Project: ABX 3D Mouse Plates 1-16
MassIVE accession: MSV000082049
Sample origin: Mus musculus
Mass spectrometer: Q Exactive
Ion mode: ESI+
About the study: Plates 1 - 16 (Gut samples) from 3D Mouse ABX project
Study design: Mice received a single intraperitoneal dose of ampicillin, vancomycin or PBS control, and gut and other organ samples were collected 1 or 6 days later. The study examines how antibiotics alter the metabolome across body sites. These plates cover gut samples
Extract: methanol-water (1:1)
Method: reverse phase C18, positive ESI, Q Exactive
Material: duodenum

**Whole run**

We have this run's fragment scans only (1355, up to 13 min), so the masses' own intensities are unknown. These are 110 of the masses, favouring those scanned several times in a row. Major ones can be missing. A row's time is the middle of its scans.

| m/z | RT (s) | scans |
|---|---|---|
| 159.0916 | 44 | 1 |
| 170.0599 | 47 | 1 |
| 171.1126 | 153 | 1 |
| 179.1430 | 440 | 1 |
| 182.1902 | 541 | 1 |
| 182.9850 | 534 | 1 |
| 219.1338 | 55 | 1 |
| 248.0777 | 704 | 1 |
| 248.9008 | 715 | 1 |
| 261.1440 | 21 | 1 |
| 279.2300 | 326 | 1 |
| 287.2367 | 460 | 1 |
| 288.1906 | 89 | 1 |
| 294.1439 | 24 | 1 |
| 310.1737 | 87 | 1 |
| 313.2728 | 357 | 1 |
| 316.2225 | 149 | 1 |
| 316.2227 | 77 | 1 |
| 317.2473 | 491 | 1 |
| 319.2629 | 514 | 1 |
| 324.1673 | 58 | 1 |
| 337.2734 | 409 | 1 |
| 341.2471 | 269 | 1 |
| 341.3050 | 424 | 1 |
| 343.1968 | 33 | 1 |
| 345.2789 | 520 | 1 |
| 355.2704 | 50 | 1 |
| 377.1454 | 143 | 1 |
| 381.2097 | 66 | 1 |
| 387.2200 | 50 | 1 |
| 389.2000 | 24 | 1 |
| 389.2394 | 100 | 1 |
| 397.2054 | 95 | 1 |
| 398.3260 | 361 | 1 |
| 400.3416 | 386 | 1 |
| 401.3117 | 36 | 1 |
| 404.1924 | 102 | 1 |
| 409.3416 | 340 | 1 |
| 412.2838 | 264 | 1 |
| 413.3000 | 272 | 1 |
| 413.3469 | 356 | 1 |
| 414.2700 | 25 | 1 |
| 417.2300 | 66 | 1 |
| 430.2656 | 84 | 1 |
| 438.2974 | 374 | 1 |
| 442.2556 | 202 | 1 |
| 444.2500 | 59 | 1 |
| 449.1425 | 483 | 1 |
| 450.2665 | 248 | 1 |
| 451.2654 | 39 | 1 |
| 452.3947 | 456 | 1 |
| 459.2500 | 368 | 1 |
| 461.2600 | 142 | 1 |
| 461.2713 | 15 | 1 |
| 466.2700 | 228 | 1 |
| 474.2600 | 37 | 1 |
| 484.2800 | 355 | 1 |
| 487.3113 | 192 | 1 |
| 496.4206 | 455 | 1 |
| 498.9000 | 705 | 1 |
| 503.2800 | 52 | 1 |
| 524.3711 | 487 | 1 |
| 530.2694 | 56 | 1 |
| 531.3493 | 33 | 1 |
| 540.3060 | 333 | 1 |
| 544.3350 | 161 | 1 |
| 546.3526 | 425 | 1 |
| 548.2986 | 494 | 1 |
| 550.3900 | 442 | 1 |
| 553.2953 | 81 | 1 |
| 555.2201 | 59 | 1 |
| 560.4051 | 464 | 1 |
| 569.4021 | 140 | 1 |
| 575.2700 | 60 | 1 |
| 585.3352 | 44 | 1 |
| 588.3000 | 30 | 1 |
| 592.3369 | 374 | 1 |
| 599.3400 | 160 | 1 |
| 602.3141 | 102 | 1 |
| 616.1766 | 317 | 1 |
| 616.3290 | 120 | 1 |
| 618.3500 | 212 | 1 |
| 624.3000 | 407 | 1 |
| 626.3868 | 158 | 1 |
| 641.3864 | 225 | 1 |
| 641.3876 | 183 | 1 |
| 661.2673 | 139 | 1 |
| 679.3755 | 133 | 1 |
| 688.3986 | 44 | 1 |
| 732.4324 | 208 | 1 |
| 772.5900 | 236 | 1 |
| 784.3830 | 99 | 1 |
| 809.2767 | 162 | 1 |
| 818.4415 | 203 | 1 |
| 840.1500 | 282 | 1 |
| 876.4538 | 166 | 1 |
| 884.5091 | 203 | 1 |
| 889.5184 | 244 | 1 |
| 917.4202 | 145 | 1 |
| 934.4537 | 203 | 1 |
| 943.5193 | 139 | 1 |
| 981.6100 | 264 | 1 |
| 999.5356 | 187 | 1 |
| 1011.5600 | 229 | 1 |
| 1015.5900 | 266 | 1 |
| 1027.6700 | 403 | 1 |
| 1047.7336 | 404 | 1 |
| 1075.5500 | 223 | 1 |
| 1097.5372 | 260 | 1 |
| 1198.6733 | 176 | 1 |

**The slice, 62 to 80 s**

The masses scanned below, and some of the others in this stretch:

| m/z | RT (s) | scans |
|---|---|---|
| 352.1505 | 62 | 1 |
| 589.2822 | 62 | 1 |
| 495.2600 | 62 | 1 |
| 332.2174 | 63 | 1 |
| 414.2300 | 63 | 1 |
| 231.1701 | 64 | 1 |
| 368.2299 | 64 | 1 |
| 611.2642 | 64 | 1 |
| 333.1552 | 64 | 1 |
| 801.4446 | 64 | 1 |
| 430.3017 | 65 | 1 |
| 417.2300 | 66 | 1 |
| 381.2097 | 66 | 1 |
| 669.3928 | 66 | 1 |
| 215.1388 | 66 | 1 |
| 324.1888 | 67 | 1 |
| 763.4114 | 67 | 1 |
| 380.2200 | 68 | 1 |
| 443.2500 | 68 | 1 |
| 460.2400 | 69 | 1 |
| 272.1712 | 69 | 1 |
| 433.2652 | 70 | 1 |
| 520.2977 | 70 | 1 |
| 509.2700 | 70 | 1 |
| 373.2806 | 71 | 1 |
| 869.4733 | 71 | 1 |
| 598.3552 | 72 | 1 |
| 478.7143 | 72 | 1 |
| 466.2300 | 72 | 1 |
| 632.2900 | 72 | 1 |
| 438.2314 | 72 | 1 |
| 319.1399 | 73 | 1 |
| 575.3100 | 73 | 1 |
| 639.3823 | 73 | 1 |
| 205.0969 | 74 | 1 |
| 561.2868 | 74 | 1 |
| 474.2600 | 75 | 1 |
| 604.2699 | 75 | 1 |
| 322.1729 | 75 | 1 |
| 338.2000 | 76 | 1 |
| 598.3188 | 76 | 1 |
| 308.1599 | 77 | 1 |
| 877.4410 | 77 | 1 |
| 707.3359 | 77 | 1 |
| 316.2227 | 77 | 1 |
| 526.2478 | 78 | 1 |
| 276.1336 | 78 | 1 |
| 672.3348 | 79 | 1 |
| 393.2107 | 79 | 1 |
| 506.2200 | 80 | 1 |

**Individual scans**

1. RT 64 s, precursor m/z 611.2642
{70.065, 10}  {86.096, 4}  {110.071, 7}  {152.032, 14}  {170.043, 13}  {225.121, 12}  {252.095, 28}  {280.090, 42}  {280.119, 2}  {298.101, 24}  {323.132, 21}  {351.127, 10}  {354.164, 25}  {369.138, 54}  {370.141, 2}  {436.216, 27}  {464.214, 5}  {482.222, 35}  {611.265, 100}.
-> C24H40N6NaO11+; most likely C24H40N6O11 as [M+Na]+. No structure assigned. (p = 0.96). Likely class: Polypeptides.
Peaks:
- 70.065 C4H8N+
- 86.096 C5H12N+
- 110.071 C5H8N3+
- 152.032 C5H7NNaO3+
- 225.121 C9H18N2NaO3+
- 482.222 C19H33N5NaO8+
- 611.265 C24H40N6NaO11+ (precursor)

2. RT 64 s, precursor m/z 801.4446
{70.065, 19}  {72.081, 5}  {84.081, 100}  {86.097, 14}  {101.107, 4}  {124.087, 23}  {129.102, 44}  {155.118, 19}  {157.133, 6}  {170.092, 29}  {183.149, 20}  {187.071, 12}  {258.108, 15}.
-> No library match. No formula scored well. By mass alone: 170.092 C7H12N3O2+, 157.133 C8H17N2O+, 155.118 C8H15N2O+, 124.087 C6H10N3+, 86.097 C5H12N+, 84.081 C5H10N+, 70.065 C4H8N+.

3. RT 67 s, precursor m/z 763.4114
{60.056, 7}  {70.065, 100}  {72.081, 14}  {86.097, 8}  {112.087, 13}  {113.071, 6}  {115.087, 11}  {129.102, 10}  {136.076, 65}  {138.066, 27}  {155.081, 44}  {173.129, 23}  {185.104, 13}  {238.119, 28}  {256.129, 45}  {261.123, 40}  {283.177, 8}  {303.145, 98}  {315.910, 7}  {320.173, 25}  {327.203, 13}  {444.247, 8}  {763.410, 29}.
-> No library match. No formula scored well. By mass alone: 138.066 C6H8N3O+, 136.076 C8H10NO+, 115.087 C5H11N2O+, 113.071 C5H9N2O+, 112.087 C5H10N3+, 86.097 C5H12N+, 72.081 C4H10N+, 70.065 C4H8N+.

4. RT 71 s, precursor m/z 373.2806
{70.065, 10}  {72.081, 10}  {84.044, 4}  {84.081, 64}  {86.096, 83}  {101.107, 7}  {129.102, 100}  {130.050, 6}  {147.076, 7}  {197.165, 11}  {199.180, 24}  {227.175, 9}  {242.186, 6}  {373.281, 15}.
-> C18H37N4O4+; most likely C18H36N4O4 as [M+H]+. No structure assigned. (p = 0.99). Likely class: Polypeptides.
Peaks:
- 70.065 C4H8N+
- 72.081 C4H10N+
- 84.044 C4H6NO+
- 84.081 C5H10N+
- 86.096 C5H12N+
- 101.107 C5H13N2+
- 130.050 C5H8NO3+
- 147.076 C5H11N2O3+
- 197.165 C11H21N2O+
- 199.180 C11H23N2O+
- 227.175 C12H23N2O2+
- 242.186 C12H24N3O2+
- 373.281 C18H37N4O4+ (precursor)
Possible structures for C18H36N4O4 [M+H]+ (probability):
- Lys-Leu-Leu, CC(C)CC(NC(=O)C(CC(C)C)NC(=O)C(N)CCCCN)C(=O)O 0.08
- Lys-Leu-Ile, CCC(C)C(NC(=O)C(CC(C)C)NC(=O)C(N)CCCCN)C(=O)O 0.04
- Lys-Ile-Leu, CCC(C)C(NC(=O)C(N)CCCCN)C(=O)NC(CC(C)C)C(=O)O 0.04
- Lys-Ile-Ile, CCC(C)C(NC(=O)C(NC(=O)C(N)CCCCN)C(C)CC)C(=O)O 0.04
- other 0.80

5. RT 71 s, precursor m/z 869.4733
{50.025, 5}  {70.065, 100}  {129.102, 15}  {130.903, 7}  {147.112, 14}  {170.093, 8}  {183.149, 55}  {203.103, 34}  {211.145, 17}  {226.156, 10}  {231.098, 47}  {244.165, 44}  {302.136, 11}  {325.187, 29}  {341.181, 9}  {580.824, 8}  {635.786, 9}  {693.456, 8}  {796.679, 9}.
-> C38H65N10O13+; most likely C38H64N10O13 as [M+H]+. No structure assigned. (p = 0.90). Likely class: Polypeptides.
Peaks:
- 70.065 C4H8N+
- 147.112 C6H15N2O2+
- 170.093 C7H12N3O2+
- 183.149 C10H19N2O+
- 203.103 C8H15N2O4+
- 226.156 C11H20N3O2+
- 244.165 C11H22N3O3+
Possible structures for C38H64N10O13 [M+H]+ (probability):
- CC(C)CC(NC(=O)C1CCCN1C(=O)C(C)NC(=O)C(CCC(=O)O)NC(=O)C(N)C(C)O)C(=O)NC(CC(N)=O)C(=O)N1CCCC1C(=O)NC(CCCCN)C(=O)O 0.18
- CCC(C)C(NC(=O)C1CCCN1C(=O)C(C)NC(=O)C(CCC(=O)O)NC(=O)C(N)C(C)O)C(=O)NC(CC(N)=O)C(=O)N1CCCC1C(=O)NC(CCCCN)C(=O)O (in silico) 0.03
- other 0.79

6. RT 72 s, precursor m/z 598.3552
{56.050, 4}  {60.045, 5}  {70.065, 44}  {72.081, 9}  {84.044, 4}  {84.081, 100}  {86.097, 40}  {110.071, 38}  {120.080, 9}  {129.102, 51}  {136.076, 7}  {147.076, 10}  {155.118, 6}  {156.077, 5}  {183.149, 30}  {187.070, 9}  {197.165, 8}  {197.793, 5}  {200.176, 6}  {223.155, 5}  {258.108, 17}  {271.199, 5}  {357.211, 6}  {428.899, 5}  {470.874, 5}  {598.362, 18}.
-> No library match. No formula scored well. By mass alone: 147.076 C5H11N2O3+, 136.076 C8H10NO+, 120.080 C8H10N+, 110.071 C5H8N3+, 86.097 C5H12N+, 84.081 C5H10N+, 72.081 C4H10N+, 70.065 C4H8N+.

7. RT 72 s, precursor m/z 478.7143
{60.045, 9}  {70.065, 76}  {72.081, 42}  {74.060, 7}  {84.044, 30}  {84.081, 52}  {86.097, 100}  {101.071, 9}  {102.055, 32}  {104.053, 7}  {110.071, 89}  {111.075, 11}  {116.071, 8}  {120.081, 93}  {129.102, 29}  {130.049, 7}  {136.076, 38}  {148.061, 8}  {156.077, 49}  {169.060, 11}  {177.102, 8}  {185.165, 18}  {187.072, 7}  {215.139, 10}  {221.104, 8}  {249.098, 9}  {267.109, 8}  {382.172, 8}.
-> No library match. No formula scored well. By mass alone: 156.077 C6H10N3O2+, 136.076 C8H10NO+, 130.049 C5H8NO3+, 120.081 C8H10N+, 116.071 C5H10NO2+, 110.071 C5H8N3+, 102.055 C4H8NO2+, 101.071 C4H9N2O+, 86.097 C5H12N+, 84.081 C5H10N+, 84.044 C4H6NO+, 74.060 C3H8NO+, 72.081 C4H10N+, 70.065 C4H8N+, 60.045 C2H6NO+.

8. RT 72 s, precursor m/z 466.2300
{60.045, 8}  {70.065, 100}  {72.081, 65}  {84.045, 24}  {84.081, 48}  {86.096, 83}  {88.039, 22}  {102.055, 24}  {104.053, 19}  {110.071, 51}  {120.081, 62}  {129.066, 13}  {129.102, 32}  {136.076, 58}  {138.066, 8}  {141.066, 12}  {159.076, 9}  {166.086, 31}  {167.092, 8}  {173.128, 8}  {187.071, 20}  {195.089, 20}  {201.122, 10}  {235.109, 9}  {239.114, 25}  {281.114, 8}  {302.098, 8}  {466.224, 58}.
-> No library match. No formula scored well. By mass alone: 173.128 C8H17N2O2+, 159.076 C6H11N2O3+, 141.066 C6H9N2O2+, 138.066 C6H8N3O+, 136.076 C8H10NO+, 129.066 C5H9N2O2+, 120.081 C8H10N+, 110.071 C5H8N3+, 102.055 C4H8NO2+, 88.039 C3H6NO2+, 86.096 C5H12N+, 84.081 C5H10N+, 84.045 C4H6NO+, 72.081 C4H10N+, 70.065 C4H8N+, 60.045 C2H6NO+.

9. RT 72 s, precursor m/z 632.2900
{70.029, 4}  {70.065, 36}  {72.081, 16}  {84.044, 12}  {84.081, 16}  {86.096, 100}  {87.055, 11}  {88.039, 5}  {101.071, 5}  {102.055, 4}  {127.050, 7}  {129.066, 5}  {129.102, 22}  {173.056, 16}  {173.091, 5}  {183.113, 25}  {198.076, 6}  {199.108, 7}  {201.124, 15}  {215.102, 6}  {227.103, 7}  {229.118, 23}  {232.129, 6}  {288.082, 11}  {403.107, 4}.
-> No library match. No formula scored well. By mass alone: 173.056 C6H9N2O4+, 127.050 C5H7N2O2+, 101.071 C4H9N2O+, 88.039 C3H6NO2+, 87.055 C3H7N2O+, 86.096 C5H12N+, 84.081 C5H10N+, 84.044 C4H6NO+, 72.081 C4H10N+, 70.065 C4H8N+.

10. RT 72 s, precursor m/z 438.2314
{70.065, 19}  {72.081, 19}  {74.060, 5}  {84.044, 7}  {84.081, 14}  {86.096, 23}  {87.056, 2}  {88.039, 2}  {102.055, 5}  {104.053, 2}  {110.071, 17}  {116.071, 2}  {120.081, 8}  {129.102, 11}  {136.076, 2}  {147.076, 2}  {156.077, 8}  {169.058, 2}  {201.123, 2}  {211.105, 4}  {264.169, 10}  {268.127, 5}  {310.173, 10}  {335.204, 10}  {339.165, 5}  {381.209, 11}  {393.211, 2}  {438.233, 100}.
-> Ion formula probably C18H33N5NaO6+. This scan alone may not settle the call. (p = 0.74).
Peaks:
- 70.065 C4H8N+
- 72.081 C4H10N+
- 74.060 C3H8NO+
- 84.044 C4H6NO+
- 84.081 C5H10N+
- 86.096 C5H12N+
- 87.056 C3H7N2O+
- 88.039 C3H6NO2+
- 102.055 C4H8NO2+
- 110.071 C5H8N3+
- 116.071 C5H10NO2+
- 120.081 C8H10N+
- 136.076 C8H10NO+
- 147.076 C5H11N2O3+
- 156.077 C6H10N3O2+
- 169.058 C5H10N2NaO3+
- 201.123 C9H17N2O3+
- 211.105 C8H16N2NaO3+
- 264.169 C12H23N3NaO2+
- 268.127 C10H19N3NaO4+
- 335.204 C15H28N4NaO3+
- 381.209 C16H30N4NaO5+ loss of C2H3NO
- 393.211 C17H30N4NaO5+ loss of CH3NO
- 438.233 C18H33N5NaO6+ (precursor)

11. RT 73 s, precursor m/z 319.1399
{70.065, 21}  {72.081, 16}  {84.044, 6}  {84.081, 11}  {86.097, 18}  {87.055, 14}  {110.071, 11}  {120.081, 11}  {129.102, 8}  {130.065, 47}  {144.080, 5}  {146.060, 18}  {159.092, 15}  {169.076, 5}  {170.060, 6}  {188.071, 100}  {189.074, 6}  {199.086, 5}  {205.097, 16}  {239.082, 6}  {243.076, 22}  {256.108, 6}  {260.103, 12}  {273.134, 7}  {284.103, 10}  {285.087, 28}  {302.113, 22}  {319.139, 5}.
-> Likely Asn-Trp, NC(=O)CC(N)C(=O)NC(Cc1c[nH]c2ccccc12)C(=O)O or a close isomer (C15H18N4O4, [M+H]+). (p = 0.74). Likely class: Carboxylic acids and derivatives.
Peaks:
- 70.065 C4H8N+
- 72.081 C4H10N+
- 84.044 C4H6NO+
- 84.081 C5H10N+
- 86.097 C5H12N+
- 87.055 C3H7N2O+
- 110.071 C5H8N3+
- 120.081 C8H10N+
- 130.065 C9H8N+
- 144.080 C10H10N+
- 146.060 C9H8NO+
- 159.092 C10H11N2+
- 169.076 C11H9N2+
- 170.060 C11H8NO+
- 188.071 C11H10NO2+
- 199.086 C12H11N2O+
- 205.097 C11H13N2O2+
- 239.082 C14H11N2O2+
- 243.076 C13H11N2O3+ loss of C2H8N2O
- 256.108 C14H14N3O2+ loss of CH5NO2
- 260.103 C13H14N3O3+ loss of C2H5NO
- 273.134 C14H17N4O2+ loss of CH2O2
- 284.103 C15H14N3O3+ loss of H2O + NH3
- 302.113 C15H16N3O4+ loss of NH3
- 319.139 C15H19N4O4+ (precursor)

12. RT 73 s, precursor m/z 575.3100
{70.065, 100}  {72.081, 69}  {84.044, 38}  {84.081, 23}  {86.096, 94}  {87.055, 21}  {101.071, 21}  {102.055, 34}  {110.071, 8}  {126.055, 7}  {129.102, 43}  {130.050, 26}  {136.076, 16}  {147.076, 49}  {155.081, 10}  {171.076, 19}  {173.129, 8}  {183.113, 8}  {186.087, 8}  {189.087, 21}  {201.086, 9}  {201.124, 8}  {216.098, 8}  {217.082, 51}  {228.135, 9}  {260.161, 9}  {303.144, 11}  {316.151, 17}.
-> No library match. Formula candidates: C34H43N2O6+, score 0.14. By mass alone: 171.076 C7H11N2O3+, 147.076 C5H11N2O3+, 136.076 C8H10NO+, 130.050 C5H8NO3+, 126.055 C6H8NO2+, 110.071 C5H8N3+, 102.055 C4H8NO2+, 101.071 C4H9N2O+, 87.055 C3H7N2O+, 86.096 C5H12N+, 84.081 C5H10N+, 84.044 C4H6NO+, 72.081 C4H10N+, 70.065 C4H8N+.

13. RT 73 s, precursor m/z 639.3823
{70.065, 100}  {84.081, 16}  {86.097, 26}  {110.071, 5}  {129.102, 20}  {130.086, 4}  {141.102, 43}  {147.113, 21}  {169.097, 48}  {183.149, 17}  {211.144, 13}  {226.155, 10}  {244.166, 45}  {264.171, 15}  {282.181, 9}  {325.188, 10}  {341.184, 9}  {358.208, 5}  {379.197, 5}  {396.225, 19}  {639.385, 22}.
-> [M+H]+ of C29H50N8O8; a weak lead is CC(C)CC(NC(=O)C1CCCN1C(=O)C(C)N)C(=O)NC(CC(N)=O)C(=O)N1CCCC1C(=O)NC(CCCCN)C(=O)O or something close to it. (p = 0.52). Likely class: Peptidomimetics.
Peaks:
- 70.065 C4H8N+
- 84.081 C5H10N+
- 86.097 C5H12N+
- 110.071 C5H8N3+
- 130.086 C6H12NO2+
- 141.102 C7H13N2O+
- 147.113 C6H15N2O2+
- 169.097 C8H13N2O2+
- 183.149 C10H19N2O+
- 211.144 C11H19N2O2+
- 226.155 C11H20N3O2+
- 244.166 C11H22N3O3+
- 264.171 C14H22N3O2+
- 282.181 C14H24N3O3+
- 341.184 C16H21N8O+
- 358.208 C15H28N5O5+
- 379.197 C18H27N4O5+
- 639.385 C29H51N8O8+ (precursor)
Possible structures for C29H50N8O8 [M+H]+ (probability):
- CC(C)CC(NC(=O)C1CCCN1C(=O)C(C)N)C(=O)NC(CC(N)=O)C(=O)N1CCCC1C(=O)NC(CCCCN)C(=O)O 0.28
- other 0.72

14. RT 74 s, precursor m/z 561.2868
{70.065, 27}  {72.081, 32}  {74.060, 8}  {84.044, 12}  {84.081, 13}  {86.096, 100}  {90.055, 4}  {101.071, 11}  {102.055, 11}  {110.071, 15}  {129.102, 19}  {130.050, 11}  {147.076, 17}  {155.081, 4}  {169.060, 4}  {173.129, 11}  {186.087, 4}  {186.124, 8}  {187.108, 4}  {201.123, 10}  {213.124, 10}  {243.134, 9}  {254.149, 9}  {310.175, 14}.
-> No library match. Formula candidates: C23H41N6O10+, score 0.09. By mass alone: 147.076 C5H11N2O3+, 130.050 C5H8NO3+, 110.071 C5H8N3+, 102.055 C4H8NO2+, 101.071 C4H9N2O+, 86.096 C5H12N+, 84.081 C5H10N+, 84.044 C4H6NO+, 74.060 C3H8NO+, 72.081 C4H10N+, 70.065 C4H8N+.

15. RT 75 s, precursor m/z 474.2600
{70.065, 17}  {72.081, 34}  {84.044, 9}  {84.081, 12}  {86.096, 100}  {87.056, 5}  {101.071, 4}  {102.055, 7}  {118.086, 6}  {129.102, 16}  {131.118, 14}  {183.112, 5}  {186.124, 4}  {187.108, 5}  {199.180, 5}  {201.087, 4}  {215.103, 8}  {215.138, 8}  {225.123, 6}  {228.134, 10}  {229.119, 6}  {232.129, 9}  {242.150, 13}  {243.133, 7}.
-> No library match. Formula candidates: C25H36N3O6+, score 0.16. By mass alone: 131.118 C6H15N2O+, 118.086 C5H12NO2+, 102.055 C4H8NO2+, 87.056 C3H7N2O+, 86.096 C5H12N+, 84.081 C5H10N+, 84.044 C4H6NO+, 72.081 C4H10N+, 70.065 C4H8N+.

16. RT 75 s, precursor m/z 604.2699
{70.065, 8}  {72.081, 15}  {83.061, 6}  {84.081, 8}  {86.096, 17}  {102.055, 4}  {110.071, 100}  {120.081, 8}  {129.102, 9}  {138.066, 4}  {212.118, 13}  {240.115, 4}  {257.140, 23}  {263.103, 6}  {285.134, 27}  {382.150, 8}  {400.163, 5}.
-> Ion formula probably C27H38N7O9+. (p = 0.67).
Peaks:
- 70.065 C4H8N+
- 72.081 C4H10N+
- 83.061 C4H7N2+
- 84.081 C5H10N+
- 86.096 C5H12N+
- 102.055 C4H8NO2+
- 110.071 C5H8N3+
- 120.081 C8H10N+
- 138.066 C6H8N3O+
- 212.118 C13H14N3+
- 257.140 C14H17N4O+

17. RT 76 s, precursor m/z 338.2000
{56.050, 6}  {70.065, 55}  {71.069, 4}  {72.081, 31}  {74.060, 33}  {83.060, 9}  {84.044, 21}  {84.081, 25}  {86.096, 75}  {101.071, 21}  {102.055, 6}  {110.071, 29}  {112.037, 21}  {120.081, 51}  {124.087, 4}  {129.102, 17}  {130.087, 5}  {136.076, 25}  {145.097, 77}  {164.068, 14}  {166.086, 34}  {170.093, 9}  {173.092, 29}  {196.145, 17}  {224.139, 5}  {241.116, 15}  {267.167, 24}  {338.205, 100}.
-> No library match. No formula scored well. By mass alone: 136.076 C8H10NO+, 130.087 C6H12NO2+, 124.087 C6H10N3+, 120.081 C8H10N+, 110.071 C5H8N3+, 102.055 C4H8NO2+, 101.071 C4H9N2O+, 86.096 C5H12N+, 84.081 C5H10N+, 84.044 C4H6NO+, 83.060 C4H7N2+, 74.060 C3H8NO+, 72.081 C4H10N+, 70.065 C4H8N+, 56.050 C3H6N+.

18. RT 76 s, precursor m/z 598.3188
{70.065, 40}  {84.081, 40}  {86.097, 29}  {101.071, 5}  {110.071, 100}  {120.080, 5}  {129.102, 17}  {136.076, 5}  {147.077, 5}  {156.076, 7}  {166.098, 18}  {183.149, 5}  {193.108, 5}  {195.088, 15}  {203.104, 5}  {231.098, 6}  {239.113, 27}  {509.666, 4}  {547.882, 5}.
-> C26H44N7O9+; most likely C26H43N7O9 as [M+H]+. No structure assigned. (p = 0.72).
Peaks:
- 70.065 C4H8N+
- 84.081 C5H10N+
- 86.097 C5H12N+
- 101.071 C4H9N2O+
- 110.071 C5H8N3+
- 120.080 C8H10N+
- 136.076 C8H10NO+
- 147.077 C5H11N2O3+
- 156.076 C6H10N3O2+
- 166.098 C8H12N3O+
- 183.149 C10H19N2O+
- 195.088 C8H11N4O2+
- 203.104 C9H11N6+

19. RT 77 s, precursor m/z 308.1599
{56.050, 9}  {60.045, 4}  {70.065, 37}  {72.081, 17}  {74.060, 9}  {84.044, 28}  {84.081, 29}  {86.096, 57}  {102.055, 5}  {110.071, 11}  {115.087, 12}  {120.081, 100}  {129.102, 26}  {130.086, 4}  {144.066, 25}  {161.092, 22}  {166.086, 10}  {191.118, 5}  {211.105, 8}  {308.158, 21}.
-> Ion formula probably C15H22N3O4+. Another ion of the same compound would help confirm this. (p = 0.70).
Peaks:
- 56.050 C3H6N+
- 60.045 C2H6NO+
- 70.065 C4H8N+
- 72.081 C4H10N+
- 74.060 C3H8NO+
- 84.044 C4H6NO+
- 84.081 C5H10N+
- 86.096 C5H12N+
- 102.055 C4H8NO2+
- 110.071 C5H8N3+
- 115.087 C5H11N2O+
- 120.081 C8H10N+
- 130.086 C6H12NO2+
- 144.066 C6H10NO3+
- 161.092 C6H13N2O3+
- 166.086 C9H12NO2+
- 191.118 C11H15N2O+
- 308.158 C15H22N3O4+ (precursor)

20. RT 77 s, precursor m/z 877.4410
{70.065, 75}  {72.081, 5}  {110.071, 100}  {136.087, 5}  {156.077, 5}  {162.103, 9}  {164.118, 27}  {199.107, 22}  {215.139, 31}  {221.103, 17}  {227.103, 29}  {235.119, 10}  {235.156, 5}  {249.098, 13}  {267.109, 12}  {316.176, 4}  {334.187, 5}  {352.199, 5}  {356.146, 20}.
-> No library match. No formula scored well. By mass alone: 164.118 C9H14N3+, 162.103 C9H12N3+, 110.071 C5H8N3+, 70.065 C4H8N+.

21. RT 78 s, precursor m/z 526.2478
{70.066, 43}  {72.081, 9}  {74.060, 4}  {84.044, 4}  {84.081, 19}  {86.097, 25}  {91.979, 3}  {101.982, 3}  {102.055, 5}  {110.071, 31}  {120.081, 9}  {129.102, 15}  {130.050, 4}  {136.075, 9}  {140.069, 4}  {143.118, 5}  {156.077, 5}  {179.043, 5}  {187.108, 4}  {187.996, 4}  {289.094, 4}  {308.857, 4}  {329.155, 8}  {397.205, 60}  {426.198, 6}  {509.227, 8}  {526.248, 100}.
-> Ion formula probably C23H36N5O9+. Another ion of the same compound would help confirm this. (p = 0.64).
Peaks:
- 70.066 C4H8N+
- 72.081 C4H10N+
- 74.060 C3H8NO+
- 84.044 C4H6NO+
- 84.081 C5H10N+
- 86.097 C5H12N+
- 101.982 C2NO4+
- 102.055 C4H8NO2+
- 110.071 C5H8N3+
- 120.081 C8H10N+
- 130.050 C5H8NO3+
- 136.075 C8H10NO+
- 143.118 C7H15N2O+
- 156.077 C6H10N3O2+
- 187.108 C8H15N2O3+
- 289.094 C13H13N4O4+
- 329.155 C11H25N2O9+
- 426.198 C18H28N5O7+
- 526.248 C23H36N5O9+ (precursor)

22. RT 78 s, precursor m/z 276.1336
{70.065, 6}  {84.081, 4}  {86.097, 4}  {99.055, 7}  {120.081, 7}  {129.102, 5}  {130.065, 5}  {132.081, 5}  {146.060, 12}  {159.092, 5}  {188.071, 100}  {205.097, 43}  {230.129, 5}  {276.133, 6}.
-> Likely Alanyl-tryptophan, CC(N)C(=O)NC(Cc1c[nH]c2ccccc12)C(=O)O or a close isomer (C14H17N3O3, [M+H]+). (p = 0.73). Likely class: Carboxylic acids and derivatives.
Peaks:
- 70.065 C4H8N+
- 84.081 C5H10N+
- 86.097 C5H12N+
- 99.055 C4H7N2O+
- 120.081 C8H10N+
- 130.065 C9H8N+
- 132.081 C9H10N+
- 146.060 C9H8NO+
- 159.092 C10H11N2+
- 188.071 C11H10NO2+ loss of C3H8N2O
- 205.097 C11H13N2O2+ loss of C3H5NO
- 230.129 C13H16N3O+ loss of CH2O2
- 276.133 C14H18N3O3+ (precursor)

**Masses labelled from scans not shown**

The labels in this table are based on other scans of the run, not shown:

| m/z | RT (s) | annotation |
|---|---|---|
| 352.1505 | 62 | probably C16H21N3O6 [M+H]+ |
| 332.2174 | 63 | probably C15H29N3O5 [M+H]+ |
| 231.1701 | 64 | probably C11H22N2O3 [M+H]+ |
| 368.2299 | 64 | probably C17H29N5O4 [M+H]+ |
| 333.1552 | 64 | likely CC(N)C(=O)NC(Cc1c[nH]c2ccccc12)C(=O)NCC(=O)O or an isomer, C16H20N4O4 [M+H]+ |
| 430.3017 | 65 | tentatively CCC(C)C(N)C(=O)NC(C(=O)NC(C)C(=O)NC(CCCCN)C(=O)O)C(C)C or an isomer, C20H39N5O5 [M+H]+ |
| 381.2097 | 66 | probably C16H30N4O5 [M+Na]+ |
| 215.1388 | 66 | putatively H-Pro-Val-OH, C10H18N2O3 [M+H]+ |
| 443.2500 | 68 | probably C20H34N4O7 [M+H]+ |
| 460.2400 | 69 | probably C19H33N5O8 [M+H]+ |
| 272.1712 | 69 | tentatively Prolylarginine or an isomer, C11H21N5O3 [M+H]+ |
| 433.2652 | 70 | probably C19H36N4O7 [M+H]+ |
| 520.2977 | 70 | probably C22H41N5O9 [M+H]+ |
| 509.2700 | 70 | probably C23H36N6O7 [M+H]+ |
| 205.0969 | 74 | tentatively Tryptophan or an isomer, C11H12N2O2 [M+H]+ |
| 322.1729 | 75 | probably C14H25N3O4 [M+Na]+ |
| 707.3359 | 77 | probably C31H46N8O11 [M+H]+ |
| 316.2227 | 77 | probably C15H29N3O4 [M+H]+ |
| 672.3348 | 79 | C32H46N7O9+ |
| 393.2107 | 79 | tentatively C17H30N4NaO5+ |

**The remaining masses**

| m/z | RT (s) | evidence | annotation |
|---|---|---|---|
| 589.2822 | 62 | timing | probably [M+H]+ of the molecule that gives 611.2642 (C24H40N6O11) |
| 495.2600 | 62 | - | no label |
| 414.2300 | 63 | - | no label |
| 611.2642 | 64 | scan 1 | probably C24H40N6O11 [M+Na]+ |
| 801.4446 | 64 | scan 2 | no label |
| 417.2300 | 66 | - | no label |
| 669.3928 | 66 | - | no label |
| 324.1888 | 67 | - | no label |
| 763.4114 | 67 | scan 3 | no label |
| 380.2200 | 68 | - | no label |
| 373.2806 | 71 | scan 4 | probably C18H36N4O4 [M+H]+ |
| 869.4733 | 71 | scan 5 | probably C38H64N10O13 [M+H]+ |
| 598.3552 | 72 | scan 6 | no label |
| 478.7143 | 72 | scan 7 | no label |
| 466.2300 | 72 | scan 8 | no label |
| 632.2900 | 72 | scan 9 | no label |
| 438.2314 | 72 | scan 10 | tentatively C18H33N5NaO6+ |
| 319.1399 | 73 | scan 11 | likely Asn-Trp or an isomer, C15H18N4O4 [M+H]+ |
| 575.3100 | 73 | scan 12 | no label |
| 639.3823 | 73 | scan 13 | tentatively CC(C)CC(NC(=O)C1CCCN1C(=O)C(C)N)C(=O)NC(CC(N)=O)C(=O)N1CCCC1C(=O)NC(CCCCN)C(=O)O or an isomer, C29H50N8O8 [M+H]+ |
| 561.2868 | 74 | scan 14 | no label |
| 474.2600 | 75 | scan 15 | no label |
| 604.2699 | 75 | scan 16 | tentatively C27H38N7O9+ |
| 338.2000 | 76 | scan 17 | no label |
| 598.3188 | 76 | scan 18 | probably C26H43N7O9 [M+H]+ |
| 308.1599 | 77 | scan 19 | tentatively C15H22N3O4+ |
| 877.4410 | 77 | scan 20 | no label |
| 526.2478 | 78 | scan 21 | tentatively C23H36N5O9+ |
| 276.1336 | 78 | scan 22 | likely Alanyl-tryptophan or an isomer, C14H17N3O3 [M+H]+ |
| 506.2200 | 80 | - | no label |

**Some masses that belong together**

- At 64 s, 2 masses probably come from one molecule, C24H40N6O11: 611.2642 [M+Na]+ and 589.2822 [M+H]+.